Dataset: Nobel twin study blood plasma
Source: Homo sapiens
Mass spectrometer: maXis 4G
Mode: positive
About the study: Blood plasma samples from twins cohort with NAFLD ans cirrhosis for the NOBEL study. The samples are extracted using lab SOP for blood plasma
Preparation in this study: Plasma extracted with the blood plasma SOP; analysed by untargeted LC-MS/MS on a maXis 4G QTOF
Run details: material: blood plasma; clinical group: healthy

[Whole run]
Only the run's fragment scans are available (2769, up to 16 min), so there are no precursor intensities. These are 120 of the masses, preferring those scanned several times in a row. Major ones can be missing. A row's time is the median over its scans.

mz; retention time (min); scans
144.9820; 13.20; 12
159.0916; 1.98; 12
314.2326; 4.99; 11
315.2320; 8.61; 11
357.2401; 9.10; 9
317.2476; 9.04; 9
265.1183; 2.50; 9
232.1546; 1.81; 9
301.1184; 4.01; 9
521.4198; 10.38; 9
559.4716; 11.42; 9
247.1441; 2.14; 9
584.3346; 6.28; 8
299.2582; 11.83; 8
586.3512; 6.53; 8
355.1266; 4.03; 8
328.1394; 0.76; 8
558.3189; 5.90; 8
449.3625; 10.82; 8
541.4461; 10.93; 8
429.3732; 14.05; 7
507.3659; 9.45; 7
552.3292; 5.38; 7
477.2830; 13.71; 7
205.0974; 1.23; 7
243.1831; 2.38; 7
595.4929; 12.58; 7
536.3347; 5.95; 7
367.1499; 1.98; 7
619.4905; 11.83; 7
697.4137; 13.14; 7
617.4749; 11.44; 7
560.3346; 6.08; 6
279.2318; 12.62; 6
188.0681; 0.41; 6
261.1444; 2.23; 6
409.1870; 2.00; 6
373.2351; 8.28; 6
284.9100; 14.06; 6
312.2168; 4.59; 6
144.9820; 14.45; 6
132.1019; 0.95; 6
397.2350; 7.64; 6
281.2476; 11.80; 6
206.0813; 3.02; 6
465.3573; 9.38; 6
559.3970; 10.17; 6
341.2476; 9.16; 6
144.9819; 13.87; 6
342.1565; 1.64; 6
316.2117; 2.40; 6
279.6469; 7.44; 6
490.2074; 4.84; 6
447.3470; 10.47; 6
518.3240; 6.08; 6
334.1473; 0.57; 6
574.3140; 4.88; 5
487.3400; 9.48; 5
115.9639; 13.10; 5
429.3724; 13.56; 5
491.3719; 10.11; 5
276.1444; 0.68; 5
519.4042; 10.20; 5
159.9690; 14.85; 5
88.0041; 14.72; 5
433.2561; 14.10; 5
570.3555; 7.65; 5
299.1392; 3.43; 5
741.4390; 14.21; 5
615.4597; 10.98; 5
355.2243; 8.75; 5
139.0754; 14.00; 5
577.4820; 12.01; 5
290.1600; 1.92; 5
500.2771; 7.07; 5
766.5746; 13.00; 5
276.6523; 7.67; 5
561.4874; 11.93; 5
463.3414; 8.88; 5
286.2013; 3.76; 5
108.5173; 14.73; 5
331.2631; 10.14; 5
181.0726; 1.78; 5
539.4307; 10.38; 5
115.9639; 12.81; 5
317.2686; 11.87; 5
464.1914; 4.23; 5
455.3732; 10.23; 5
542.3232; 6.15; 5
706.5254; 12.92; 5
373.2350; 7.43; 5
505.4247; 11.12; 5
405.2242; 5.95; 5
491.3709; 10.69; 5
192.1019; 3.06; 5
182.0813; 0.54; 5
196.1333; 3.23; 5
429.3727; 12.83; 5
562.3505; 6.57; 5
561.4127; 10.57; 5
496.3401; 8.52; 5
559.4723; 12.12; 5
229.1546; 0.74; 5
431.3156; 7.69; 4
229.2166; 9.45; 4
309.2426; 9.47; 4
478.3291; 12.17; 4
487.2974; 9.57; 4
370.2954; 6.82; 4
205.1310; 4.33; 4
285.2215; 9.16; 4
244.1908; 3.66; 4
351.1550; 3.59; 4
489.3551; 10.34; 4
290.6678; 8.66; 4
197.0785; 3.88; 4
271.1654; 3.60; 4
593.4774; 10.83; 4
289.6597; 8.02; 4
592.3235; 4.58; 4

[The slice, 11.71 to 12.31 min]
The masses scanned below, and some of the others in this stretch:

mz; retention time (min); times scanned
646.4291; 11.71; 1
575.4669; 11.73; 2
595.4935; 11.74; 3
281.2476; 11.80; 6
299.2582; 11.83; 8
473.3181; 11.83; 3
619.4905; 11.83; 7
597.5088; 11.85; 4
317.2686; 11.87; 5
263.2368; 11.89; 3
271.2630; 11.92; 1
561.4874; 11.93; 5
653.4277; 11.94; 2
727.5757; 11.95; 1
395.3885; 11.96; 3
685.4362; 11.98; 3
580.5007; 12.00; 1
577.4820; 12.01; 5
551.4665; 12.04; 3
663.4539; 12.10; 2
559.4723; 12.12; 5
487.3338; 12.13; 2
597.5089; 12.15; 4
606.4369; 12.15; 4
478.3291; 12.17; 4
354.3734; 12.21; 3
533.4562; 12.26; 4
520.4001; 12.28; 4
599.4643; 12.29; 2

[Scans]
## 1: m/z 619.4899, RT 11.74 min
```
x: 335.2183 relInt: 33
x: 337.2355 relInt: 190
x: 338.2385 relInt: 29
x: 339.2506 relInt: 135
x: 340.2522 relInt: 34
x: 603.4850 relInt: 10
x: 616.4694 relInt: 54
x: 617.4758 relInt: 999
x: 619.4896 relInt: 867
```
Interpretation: Best ion formula, uncertain: C36H68NaO6+. A better scan would help confirm this.

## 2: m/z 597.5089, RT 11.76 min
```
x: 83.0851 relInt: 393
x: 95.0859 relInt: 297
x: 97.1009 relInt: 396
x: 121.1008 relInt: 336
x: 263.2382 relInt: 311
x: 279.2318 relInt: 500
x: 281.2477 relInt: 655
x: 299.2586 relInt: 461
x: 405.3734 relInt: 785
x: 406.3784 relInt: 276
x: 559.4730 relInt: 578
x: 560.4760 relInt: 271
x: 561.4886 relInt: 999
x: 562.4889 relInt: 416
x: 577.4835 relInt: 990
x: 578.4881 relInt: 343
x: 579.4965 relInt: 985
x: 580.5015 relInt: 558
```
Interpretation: Best ion formula, uncertain: C36H69O6+.
Peaks:
83.0851 = C6H11+
95.0859 = C7H11+
97.1009 = C7H13+
121.1008 = C9H13+
279.2318 = C18H31O2+
281.2477 = C18H33O2+
299.2586 = C18H35O3+
405.3734 = C27H49O2+
561.4886 = C36H65O4+ loss of 2 H2O
579.4965 = C36H67O5+ loss of H2O

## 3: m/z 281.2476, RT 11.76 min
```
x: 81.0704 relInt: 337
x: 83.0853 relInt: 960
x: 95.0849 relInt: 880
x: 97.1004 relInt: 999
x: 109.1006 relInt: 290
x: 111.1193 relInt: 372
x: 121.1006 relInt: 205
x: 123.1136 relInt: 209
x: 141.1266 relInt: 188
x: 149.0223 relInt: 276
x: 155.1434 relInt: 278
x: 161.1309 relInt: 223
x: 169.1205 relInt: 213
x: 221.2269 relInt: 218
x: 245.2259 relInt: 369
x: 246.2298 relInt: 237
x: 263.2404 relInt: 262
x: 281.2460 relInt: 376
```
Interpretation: The ion is C18H33O2+.
Peaks:
81.0704 = C6H9+
83.0853 = C6H11+
95.0849 = C7H11+
97.1004 = C7H13+
109.1006 = C8H13+
121.1006 = C9H13+
141.1266 = C9H17O+
155.1434 = C10H19O+
221.2269 = C16H29+ loss of C2H4O2
245.2259 = C18H29+ loss of 2 H2O

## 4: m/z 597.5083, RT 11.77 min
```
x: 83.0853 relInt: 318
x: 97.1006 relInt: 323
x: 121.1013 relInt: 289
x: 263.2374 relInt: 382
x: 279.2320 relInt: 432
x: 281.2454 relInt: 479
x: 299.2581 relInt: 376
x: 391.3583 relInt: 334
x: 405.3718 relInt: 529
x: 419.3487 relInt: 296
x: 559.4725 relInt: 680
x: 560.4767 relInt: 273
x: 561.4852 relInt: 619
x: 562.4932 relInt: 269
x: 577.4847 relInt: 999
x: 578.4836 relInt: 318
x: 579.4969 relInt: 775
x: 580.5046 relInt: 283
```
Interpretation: Best ion formula, uncertain: C36H69O6+.
Peaks:
83.0853 = C6H11+
97.1006 = C7H13+
121.1013 = C9H13+
263.2374 = C18H31O+
279.2320 = C18H31O2+
299.2581 = C18H35O3+
405.3718 = C27H49O2+
561.4852 = C36H65O4+ loss of 2 H2O
562.4932 = C36H66O4+•
579.4969 = C36H67O5+ loss of H2O

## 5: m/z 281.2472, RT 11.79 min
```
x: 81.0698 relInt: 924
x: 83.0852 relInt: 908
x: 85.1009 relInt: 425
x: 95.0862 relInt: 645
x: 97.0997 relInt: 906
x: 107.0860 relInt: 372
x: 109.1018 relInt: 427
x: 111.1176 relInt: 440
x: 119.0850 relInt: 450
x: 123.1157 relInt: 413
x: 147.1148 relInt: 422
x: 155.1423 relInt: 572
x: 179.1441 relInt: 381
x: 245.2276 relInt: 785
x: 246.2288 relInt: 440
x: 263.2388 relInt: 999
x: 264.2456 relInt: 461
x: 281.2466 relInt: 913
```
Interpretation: The ion is C18H33O2+. Possibly formed in the source.

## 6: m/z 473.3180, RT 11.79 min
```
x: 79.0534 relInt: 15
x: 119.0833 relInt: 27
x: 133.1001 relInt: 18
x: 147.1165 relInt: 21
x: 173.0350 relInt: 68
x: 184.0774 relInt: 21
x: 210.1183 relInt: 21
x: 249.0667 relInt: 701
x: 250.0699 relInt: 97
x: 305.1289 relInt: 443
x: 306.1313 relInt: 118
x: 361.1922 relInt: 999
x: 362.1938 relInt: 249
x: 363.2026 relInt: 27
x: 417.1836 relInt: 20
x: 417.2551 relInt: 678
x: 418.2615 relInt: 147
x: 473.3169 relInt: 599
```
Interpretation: Ion C29H46O3P+, likely [M+H]+ of C29H45O3P; structure open. Class: Benzene and substituted derivatives.
Peaks:
173.0350 = C7H10O3P+
249.0667 = C13H14O3P+
305.1289 = C17H22O3P+
361.1922 = C21H30O3P+
417.2551 = C25H38O3P+ loss of C4H8
418.2615 = C25H39O3P+•
473.3169 = precursor
Chance of each structure for C29H45O3P [M+H]+:
CC(C)(C)c1ccc(OP(C)(=O)Oc2ccc(C(C)(C)C)cc2C(C)(C)C)c(C(C)(C)C)c1 (0.25)
bis(2,4-ditert-butylphenyl) methyl phosphite, COP(Oc1ccc(C(C)(C)C)cc1C(C)(C)C)Oc1ccc(C(C)(C)C)cc1C(C)(C)C (0.14)
Cc1cc(C(C)(C)C)c(OP(O)Oc2ccc(C(C)(C)C)cc2C(C)(C)C)c(C(C)(C)C)c1 (0.11)
something else (0.50)

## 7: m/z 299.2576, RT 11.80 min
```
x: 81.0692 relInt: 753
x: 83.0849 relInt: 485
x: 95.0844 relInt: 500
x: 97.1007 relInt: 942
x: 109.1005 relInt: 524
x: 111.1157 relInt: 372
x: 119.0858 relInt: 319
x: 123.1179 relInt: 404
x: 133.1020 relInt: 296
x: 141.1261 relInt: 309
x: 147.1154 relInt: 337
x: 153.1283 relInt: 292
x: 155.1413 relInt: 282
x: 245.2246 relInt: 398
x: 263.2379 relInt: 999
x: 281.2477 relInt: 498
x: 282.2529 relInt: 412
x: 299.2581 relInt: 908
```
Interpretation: The ion is C18H35O3+.

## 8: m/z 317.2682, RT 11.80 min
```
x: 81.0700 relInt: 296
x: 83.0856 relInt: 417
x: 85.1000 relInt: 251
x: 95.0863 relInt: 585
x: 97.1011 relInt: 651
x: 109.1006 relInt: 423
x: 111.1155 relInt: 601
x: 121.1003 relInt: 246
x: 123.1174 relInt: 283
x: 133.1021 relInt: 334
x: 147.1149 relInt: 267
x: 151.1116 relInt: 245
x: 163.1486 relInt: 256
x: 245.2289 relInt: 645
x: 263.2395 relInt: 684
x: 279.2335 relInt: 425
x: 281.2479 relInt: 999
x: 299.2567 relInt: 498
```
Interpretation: Ion C18H37O4+, likely [M+H]+ of C18H36O4; structure open.

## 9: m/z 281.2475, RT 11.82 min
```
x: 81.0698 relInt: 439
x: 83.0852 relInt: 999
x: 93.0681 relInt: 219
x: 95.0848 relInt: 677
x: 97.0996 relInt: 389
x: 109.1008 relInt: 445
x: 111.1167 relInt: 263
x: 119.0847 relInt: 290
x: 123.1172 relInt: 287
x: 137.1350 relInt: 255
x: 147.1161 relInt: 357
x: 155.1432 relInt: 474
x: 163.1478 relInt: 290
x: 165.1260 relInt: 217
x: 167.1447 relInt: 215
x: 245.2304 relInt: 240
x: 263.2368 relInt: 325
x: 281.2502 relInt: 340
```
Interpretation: Elutes with scan 8, and the two masses fit one molecule, C18H36O4, as [M+H]+ there and [M+H-2H2O]+ here. The ion is then C18H33O2+.
Peaks:
81.0698 = C6H9+
83.0852 = C6H11+
95.0848 = C7H11+
109.1008 = C8H13+
111.1167 = C8H15+
119.0847 = C9H11+
123.1172 = C9H15+
147.1161 = C11H15+
155.1432 = C10H19O+
163.1478 = C12H19+
263.2368 = C18H31O+ loss of H2O
281.2502 = precursor

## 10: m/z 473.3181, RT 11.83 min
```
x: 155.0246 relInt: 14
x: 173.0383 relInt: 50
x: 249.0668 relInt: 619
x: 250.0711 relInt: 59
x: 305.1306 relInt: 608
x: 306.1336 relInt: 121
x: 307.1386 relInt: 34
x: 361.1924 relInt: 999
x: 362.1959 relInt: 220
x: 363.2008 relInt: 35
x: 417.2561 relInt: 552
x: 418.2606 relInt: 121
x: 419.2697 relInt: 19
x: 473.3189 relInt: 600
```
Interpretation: Ion C29H46O3P+, likely [M+H]+ of C29H45O3P; structure open.
Peaks:
249.0668 = C13H14O3P+
305.1306 = C17H22O3P+
361.1924 = C21H30O3P+
417.2561 = C25H38O3P+ loss of C4H8
473.3189 = precursor
Chance of each structure for C29H45O3P [M+H]+:
CC(C)(C)c1ccc(OP(C)(=O)Oc2ccc(C(C)(C)C)cc2C(C)(C)C)c(C(C)(C)C)c1 (0.25)
bis(2,4-ditert-butylphenyl) methyl phosphite, COP(Oc1ccc(C(C)(C)C)cc1C(C)(C)C)Oc1ccc(C(C)(C)C)cc1C(C)(C)C (0.14)
Cc1cc(C(C)(C)C)c(OP(O)Oc2ccc(C(C)(C)C)cc2C(C)(C)C)c(C(C)(C)C)c1 (0.11)
something else (0.50)

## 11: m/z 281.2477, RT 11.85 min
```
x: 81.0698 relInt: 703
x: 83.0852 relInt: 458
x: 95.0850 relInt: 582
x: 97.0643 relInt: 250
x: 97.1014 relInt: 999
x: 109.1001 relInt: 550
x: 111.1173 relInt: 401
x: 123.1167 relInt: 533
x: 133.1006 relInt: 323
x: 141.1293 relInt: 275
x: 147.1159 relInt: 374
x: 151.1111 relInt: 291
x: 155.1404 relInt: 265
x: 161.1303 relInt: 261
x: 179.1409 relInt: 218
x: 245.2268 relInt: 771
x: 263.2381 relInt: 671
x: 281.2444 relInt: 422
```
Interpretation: Comes out with scan 8, and together they fit one molecule, C18H36O4, as [M+H]+ there and [M+H-2H2O]+ here. So this ion is probably C18H33O2+.
Peaks:
81.0698 = C6H9+
83.0852 = C6H11+
95.0850 = C7H11+
97.0643 = C6H9O+
97.1014 = C7H13+
109.1001 = C8H13+
111.1173 = C8H15+
123.1167 = C9H15+
133.1006 = C10H13+
147.1159 = C11H15+
151.1111 = C10H15O+
245.2268 = C18H29+ loss of 2 H2O
281.2444 = precursor

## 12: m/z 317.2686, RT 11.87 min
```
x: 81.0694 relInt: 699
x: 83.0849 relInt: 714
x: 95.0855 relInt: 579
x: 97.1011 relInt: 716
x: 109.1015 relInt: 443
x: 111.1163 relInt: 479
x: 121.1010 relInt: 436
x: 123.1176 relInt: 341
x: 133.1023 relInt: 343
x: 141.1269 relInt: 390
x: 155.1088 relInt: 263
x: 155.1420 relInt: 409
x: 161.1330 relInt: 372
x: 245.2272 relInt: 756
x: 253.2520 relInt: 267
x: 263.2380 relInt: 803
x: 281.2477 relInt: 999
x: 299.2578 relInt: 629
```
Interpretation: The ion is C18H37O4+. Class: Fatty Acyls.
Peaks:
81.0694 = C6H9+
83.0849 = C6H11+
95.0855 = C7H11+
97.1011 = C7H13+
109.1015 = C8H13+
111.1163 = C8H15+
121.1010 = C9H13+
123.1176 = C9H15+
141.1269 = C9H17O+
155.1420 = C10H19O+
161.1330 = C12H17+
253.2520 = C17H33O+ loss of CH2O2 + H2O
281.2477 = C18H33O2+ loss of 2 H2O
299.2578 = C18H35O3+ loss of H2O

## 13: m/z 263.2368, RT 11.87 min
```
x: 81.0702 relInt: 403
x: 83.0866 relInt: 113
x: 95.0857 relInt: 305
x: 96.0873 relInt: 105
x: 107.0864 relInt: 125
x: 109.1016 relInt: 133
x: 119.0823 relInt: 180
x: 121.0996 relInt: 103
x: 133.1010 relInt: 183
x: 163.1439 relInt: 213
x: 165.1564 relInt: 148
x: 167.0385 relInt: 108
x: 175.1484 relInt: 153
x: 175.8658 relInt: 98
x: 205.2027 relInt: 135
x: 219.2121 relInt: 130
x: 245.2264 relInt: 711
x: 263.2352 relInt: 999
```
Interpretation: The ion is C18H31O+. Possibly formed in the source.
Peaks:
81.0702 = C6H9+
95.0857 = C7H11+
109.1016 = C8H13+
133.1010 = C10H13+
175.1484 = C13H19+ loss of C5H12O
245.2264 = C18H29+ loss of H2O
263.2352 = precursor

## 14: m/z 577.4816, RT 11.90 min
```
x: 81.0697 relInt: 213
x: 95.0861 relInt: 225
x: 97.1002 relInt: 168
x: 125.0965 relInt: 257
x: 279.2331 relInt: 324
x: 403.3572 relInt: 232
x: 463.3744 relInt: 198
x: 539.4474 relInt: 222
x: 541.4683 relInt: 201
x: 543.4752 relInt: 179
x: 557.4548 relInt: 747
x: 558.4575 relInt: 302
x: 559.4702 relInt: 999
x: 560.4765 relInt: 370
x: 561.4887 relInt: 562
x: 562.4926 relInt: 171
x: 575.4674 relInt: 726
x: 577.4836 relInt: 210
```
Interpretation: The ion is C36H65O5+. A better scan would help confirm this.

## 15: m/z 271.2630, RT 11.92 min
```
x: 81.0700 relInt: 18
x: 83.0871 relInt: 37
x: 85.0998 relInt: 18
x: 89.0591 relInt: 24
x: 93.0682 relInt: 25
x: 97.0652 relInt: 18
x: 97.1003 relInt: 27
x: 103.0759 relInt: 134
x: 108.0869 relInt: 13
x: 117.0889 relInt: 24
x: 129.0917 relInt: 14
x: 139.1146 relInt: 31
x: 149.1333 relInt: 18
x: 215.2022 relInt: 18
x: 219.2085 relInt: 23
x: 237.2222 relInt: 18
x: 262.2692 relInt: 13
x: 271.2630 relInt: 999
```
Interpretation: [M+H]+ of C17H34O2; a weak lead is Methyl hexadecanoate, CCCCCCCCCCCCCCCC(=O)OC or something close to it. Class: Fatty Acyls.
Peaks:
81.0700 = C6H9+
97.0652 = C6H9O+
97.1003 = C7H13+
103.0759 = C5H11O2+
129.0917 = C7H13O2+
149.1333 = C11H17+
271.2630 = precursor
Chance of each structure for C17H34O2 [M+H]+:
Methyl hexadecanoate, CCCCCCCCCCCCCCCC(=O)OC (0.26)
Ethyl pentadecanoate, CCCCCCCCCCCCCCC(=O)OCC (0.04)
something else (0.70)

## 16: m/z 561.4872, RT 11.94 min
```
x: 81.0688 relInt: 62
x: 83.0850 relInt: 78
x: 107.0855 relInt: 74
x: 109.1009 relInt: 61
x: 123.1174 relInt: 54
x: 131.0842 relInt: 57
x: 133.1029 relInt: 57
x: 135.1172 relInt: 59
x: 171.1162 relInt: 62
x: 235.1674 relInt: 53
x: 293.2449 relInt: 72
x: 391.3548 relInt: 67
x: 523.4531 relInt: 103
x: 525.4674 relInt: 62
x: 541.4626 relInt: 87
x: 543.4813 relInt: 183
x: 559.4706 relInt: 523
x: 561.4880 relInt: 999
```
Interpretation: The ion is C36H65O4+.

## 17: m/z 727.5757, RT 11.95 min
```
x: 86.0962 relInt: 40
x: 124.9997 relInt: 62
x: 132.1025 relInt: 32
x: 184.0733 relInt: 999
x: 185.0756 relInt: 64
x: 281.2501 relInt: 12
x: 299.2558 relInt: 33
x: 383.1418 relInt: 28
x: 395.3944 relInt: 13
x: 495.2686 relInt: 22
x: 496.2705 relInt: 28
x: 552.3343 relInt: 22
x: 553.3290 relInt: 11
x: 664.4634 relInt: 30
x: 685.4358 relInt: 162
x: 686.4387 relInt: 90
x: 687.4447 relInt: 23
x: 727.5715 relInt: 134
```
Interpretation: Lipid: SM 36:3;O2 (C41H79N2O6P, [M+H]+). Sum composition; the individual chains are not resolved.
Peaks:
86.0962 = C5H12N+
124.9997 = C2H6O4P+
184.0733 = C5H15NO4P+
727.5715 = precursor

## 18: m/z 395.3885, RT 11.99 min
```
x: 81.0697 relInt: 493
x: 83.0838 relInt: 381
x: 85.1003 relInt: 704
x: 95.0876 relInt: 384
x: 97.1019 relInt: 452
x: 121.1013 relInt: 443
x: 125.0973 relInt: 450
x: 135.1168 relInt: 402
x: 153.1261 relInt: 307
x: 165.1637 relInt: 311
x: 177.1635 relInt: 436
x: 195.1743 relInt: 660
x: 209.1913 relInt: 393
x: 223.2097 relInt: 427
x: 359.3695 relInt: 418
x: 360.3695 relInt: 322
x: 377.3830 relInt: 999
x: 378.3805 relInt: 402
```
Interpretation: Best ion formula, uncertain: C26H51O2+. A better scan would help confirm this.

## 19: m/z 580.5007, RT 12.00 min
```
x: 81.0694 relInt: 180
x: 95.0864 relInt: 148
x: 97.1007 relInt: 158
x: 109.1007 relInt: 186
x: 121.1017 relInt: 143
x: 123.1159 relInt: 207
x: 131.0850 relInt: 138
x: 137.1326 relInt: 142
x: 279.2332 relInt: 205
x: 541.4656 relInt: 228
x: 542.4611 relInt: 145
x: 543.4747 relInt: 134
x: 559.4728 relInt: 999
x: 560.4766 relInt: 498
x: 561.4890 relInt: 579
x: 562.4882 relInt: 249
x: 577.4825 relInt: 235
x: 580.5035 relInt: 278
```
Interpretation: Best ion formula, uncertain: C36H67O5+. The selected precursor is its M+1 isotope peak.

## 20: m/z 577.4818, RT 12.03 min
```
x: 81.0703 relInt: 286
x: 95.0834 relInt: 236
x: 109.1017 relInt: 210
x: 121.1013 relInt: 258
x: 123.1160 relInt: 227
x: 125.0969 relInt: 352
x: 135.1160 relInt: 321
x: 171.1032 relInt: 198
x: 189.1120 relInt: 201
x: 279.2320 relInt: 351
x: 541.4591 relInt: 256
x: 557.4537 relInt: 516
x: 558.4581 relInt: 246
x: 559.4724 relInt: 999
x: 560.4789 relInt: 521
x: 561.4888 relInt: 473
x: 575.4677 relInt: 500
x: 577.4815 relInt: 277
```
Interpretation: Best ion formula, uncertain: C36H65O5+.
Peaks:
81.0703 = C6H9+
109.1017 = C8H13+
121.1013 = C9H13+
123.1160 = C9H15+
125.0969 = C8H13O+
135.1160 = C10H15+
189.1120 = C9H17O4+
279.2320 = C18H31O2+
541.4591 = C36H61O3+ loss of 2 H2O
559.4724 = C36H63O4+ loss of H2O
560.4789 = C36H64O4+•
577.4815 = precursor

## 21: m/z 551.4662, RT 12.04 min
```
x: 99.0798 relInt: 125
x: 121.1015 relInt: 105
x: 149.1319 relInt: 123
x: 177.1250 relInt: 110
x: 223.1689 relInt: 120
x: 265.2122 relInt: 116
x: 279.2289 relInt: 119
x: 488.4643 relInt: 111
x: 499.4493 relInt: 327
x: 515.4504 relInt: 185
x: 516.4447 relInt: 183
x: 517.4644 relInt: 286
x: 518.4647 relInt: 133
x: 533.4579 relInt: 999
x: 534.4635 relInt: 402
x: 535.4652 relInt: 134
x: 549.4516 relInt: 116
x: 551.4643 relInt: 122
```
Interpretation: Best ion formula, uncertain: C34H63O5+.
Peaks:
99.0798 = C6H11O+
121.1015 = C9H13+
149.1319 = C11H17+
223.1689 = C14H23O2+
533.4579 = C34H61O4+ loss of H2O
551.4643 = precursor

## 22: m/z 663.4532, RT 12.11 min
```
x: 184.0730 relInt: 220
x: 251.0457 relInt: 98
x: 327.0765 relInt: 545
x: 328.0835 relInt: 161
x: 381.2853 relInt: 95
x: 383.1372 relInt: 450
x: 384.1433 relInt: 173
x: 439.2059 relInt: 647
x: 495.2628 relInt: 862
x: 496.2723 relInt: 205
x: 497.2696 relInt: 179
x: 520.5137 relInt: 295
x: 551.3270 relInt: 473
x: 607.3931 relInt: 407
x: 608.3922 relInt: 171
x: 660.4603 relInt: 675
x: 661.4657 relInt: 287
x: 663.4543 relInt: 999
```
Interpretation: The ion is C42H64O4P+.

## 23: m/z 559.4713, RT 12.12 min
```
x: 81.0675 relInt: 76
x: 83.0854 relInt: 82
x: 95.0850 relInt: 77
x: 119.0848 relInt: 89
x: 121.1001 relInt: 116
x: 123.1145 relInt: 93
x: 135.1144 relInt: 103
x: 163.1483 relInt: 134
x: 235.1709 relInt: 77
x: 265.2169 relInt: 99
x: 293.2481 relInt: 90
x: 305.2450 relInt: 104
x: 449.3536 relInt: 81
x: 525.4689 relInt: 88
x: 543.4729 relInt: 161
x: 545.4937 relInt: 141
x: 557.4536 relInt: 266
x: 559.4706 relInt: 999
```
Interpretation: Best ion formula, uncertain: C36H63O4+.

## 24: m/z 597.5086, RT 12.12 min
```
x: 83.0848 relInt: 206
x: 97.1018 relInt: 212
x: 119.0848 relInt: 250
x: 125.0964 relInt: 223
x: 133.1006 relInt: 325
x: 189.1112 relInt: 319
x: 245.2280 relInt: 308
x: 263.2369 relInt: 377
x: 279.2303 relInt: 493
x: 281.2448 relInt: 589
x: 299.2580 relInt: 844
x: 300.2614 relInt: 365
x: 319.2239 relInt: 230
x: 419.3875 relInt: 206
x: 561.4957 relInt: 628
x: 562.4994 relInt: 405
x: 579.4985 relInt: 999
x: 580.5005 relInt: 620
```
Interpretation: Best ion formula, uncertain: C36H69O6+.

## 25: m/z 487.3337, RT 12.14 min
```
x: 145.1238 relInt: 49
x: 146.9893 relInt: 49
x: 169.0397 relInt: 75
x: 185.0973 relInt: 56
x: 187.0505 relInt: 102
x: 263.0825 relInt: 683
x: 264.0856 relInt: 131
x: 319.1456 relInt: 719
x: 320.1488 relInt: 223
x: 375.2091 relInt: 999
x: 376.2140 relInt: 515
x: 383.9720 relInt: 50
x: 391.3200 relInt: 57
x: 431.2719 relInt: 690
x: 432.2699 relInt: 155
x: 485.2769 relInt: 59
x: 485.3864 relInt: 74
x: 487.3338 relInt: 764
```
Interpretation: Ion C30H48O3P+, likely [M+H]+ of C30H47O3P; structure open. Class: Benzene and substituted derivatives.
Peaks:
263.0825 = C14H16O3P+
319.1456 = C18H24O3P+
375.2091 = C22H32O3P+
431.2719 = C26H40O3P+ loss of C4H8
487.3338 = precursor
Chance of each structure for C30H47O3P [M+H]+:
CCP(=O)(Oc1ccc(C(C)(C)C)cc1C(C)(C)C)Oc1ccc(C(C)(C)C)cc1C(C)(C)C (in silico) (0.13)
bis(2,4-ditert-butylphenyl) ethyl phosphite, CCOP(Oc1ccc(C(C)(C)C)cc1C(C)(C)C)Oc1ccc(C(C)(C)C)cc1C(C)(C)C (0.06)
bis(2,4-ditert-butyl-6-methylphenyl) hydrogen phosphite, Cc1cc(C(C)(C)C)cc(C(C)(C)C)c1OP(O)Oc1c(C)cc(C(C)(C)C)cc1C(C)(C)C (0.04)
something else (0.77)

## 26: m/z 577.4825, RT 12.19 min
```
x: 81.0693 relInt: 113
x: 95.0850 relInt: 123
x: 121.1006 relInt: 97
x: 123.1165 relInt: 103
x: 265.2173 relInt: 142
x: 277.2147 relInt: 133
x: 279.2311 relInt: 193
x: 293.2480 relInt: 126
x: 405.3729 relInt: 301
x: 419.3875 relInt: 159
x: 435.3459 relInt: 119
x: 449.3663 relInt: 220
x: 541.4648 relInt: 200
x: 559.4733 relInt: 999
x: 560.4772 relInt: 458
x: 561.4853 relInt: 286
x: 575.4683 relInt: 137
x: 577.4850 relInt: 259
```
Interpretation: Best ion formula, uncertain: C36H65O5+.
Peaks:
81.0693 = C6H9+
95.0850 = C7H11+
121.1006 = C9H13+
123.1165 = C9H15+
279.2311 = C18H31O2+
293.2480 = C19H33O2+
405.3729 = C27H49O2+
419.3875 = C28H51O2+
435.3459 = C27H47O4+
559.4733 = C36H63O4+ loss of H2O
577.4850 = precursor

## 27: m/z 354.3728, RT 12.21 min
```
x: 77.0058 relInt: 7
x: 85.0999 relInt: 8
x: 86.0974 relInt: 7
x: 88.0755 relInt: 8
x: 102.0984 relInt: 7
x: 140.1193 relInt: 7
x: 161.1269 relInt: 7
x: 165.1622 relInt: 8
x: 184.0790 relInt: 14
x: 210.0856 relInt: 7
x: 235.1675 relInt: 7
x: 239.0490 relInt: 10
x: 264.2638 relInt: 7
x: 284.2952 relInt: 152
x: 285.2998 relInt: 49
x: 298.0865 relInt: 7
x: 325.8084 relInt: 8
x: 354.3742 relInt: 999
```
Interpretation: Ion C23H48NO+, likely [M+H]+ of C23H47NO; structure open.
Peaks:
88.0755 = C4H10NO+
284.2952 = C18H38NO+ loss of C5H10
354.3742 = precursor

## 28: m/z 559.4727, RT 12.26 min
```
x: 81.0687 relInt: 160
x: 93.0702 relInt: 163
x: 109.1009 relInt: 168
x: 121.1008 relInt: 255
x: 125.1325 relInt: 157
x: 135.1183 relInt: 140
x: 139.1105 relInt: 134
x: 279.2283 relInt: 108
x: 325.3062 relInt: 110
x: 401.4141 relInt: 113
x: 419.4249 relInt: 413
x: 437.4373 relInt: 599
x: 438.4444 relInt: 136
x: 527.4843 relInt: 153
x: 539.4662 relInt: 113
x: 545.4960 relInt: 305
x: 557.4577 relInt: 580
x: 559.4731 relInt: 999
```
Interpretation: Best ion formula, uncertain: C36H63O4+.

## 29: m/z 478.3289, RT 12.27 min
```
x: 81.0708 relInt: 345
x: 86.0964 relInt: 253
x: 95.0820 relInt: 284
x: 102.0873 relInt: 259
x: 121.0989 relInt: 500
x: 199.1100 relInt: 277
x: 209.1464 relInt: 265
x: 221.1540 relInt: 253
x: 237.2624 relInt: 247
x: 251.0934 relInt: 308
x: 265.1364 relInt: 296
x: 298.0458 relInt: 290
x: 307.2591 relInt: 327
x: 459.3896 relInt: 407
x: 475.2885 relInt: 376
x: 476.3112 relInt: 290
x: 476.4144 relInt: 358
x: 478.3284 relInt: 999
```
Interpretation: Best ion formula, uncertain: C24H49NO6P+. A better scan would help confirm this.

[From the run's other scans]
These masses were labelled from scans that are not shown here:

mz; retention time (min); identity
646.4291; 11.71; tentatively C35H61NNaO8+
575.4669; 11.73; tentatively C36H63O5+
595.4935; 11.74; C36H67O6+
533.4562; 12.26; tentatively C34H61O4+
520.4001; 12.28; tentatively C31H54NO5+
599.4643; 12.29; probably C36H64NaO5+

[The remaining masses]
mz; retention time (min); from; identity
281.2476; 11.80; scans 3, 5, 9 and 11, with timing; probably [M+H-2H2O]+ of the molecule that gives 317.2686 (C18H36O4)
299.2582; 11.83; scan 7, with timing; probably [M+H-H2O]+ of the molecule that gives 317.2686 (C18H36O4)
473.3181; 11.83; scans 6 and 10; probably C29H45O3P [M+H]+
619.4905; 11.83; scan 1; tentatively C36H68NaO6+
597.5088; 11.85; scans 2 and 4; tentatively C36H69O6+
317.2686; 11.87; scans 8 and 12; probably C18H36O4 [M+H]+
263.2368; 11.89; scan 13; C18H31O+
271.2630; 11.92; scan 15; tentatively Methyl hexadecanoate or an isomer, C17H34O2 [M+H]+
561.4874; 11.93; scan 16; probably C36H65O4+
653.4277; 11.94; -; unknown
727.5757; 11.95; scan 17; SM 36:3;O2, C41H79N2O6P [M+H]+
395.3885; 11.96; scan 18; tentatively C26H51O2+
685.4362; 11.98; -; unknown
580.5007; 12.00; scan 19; perhaps an isotope peak of C36H67O5+
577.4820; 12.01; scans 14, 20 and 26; probably C36H65O5+
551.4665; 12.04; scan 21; tentatively C34H63O5+
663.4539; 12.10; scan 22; probably C42H64O4P+
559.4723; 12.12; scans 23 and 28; tentatively C36H63O4+
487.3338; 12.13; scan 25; probably C30H47O3P [M+H]+
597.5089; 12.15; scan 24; tentatively C36H69O6+
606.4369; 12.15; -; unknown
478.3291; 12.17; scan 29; tentatively C24H49NO6P+
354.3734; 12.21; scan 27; probably C23H47NO [M+H]+

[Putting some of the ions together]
- At 11.87 min, 3 masses probably come from one molecule, C18H36O4: 317.2686 [M+H]+, 299.2582 [M+H-H2O]+ and 281.2476 [M+H-2H2O]+.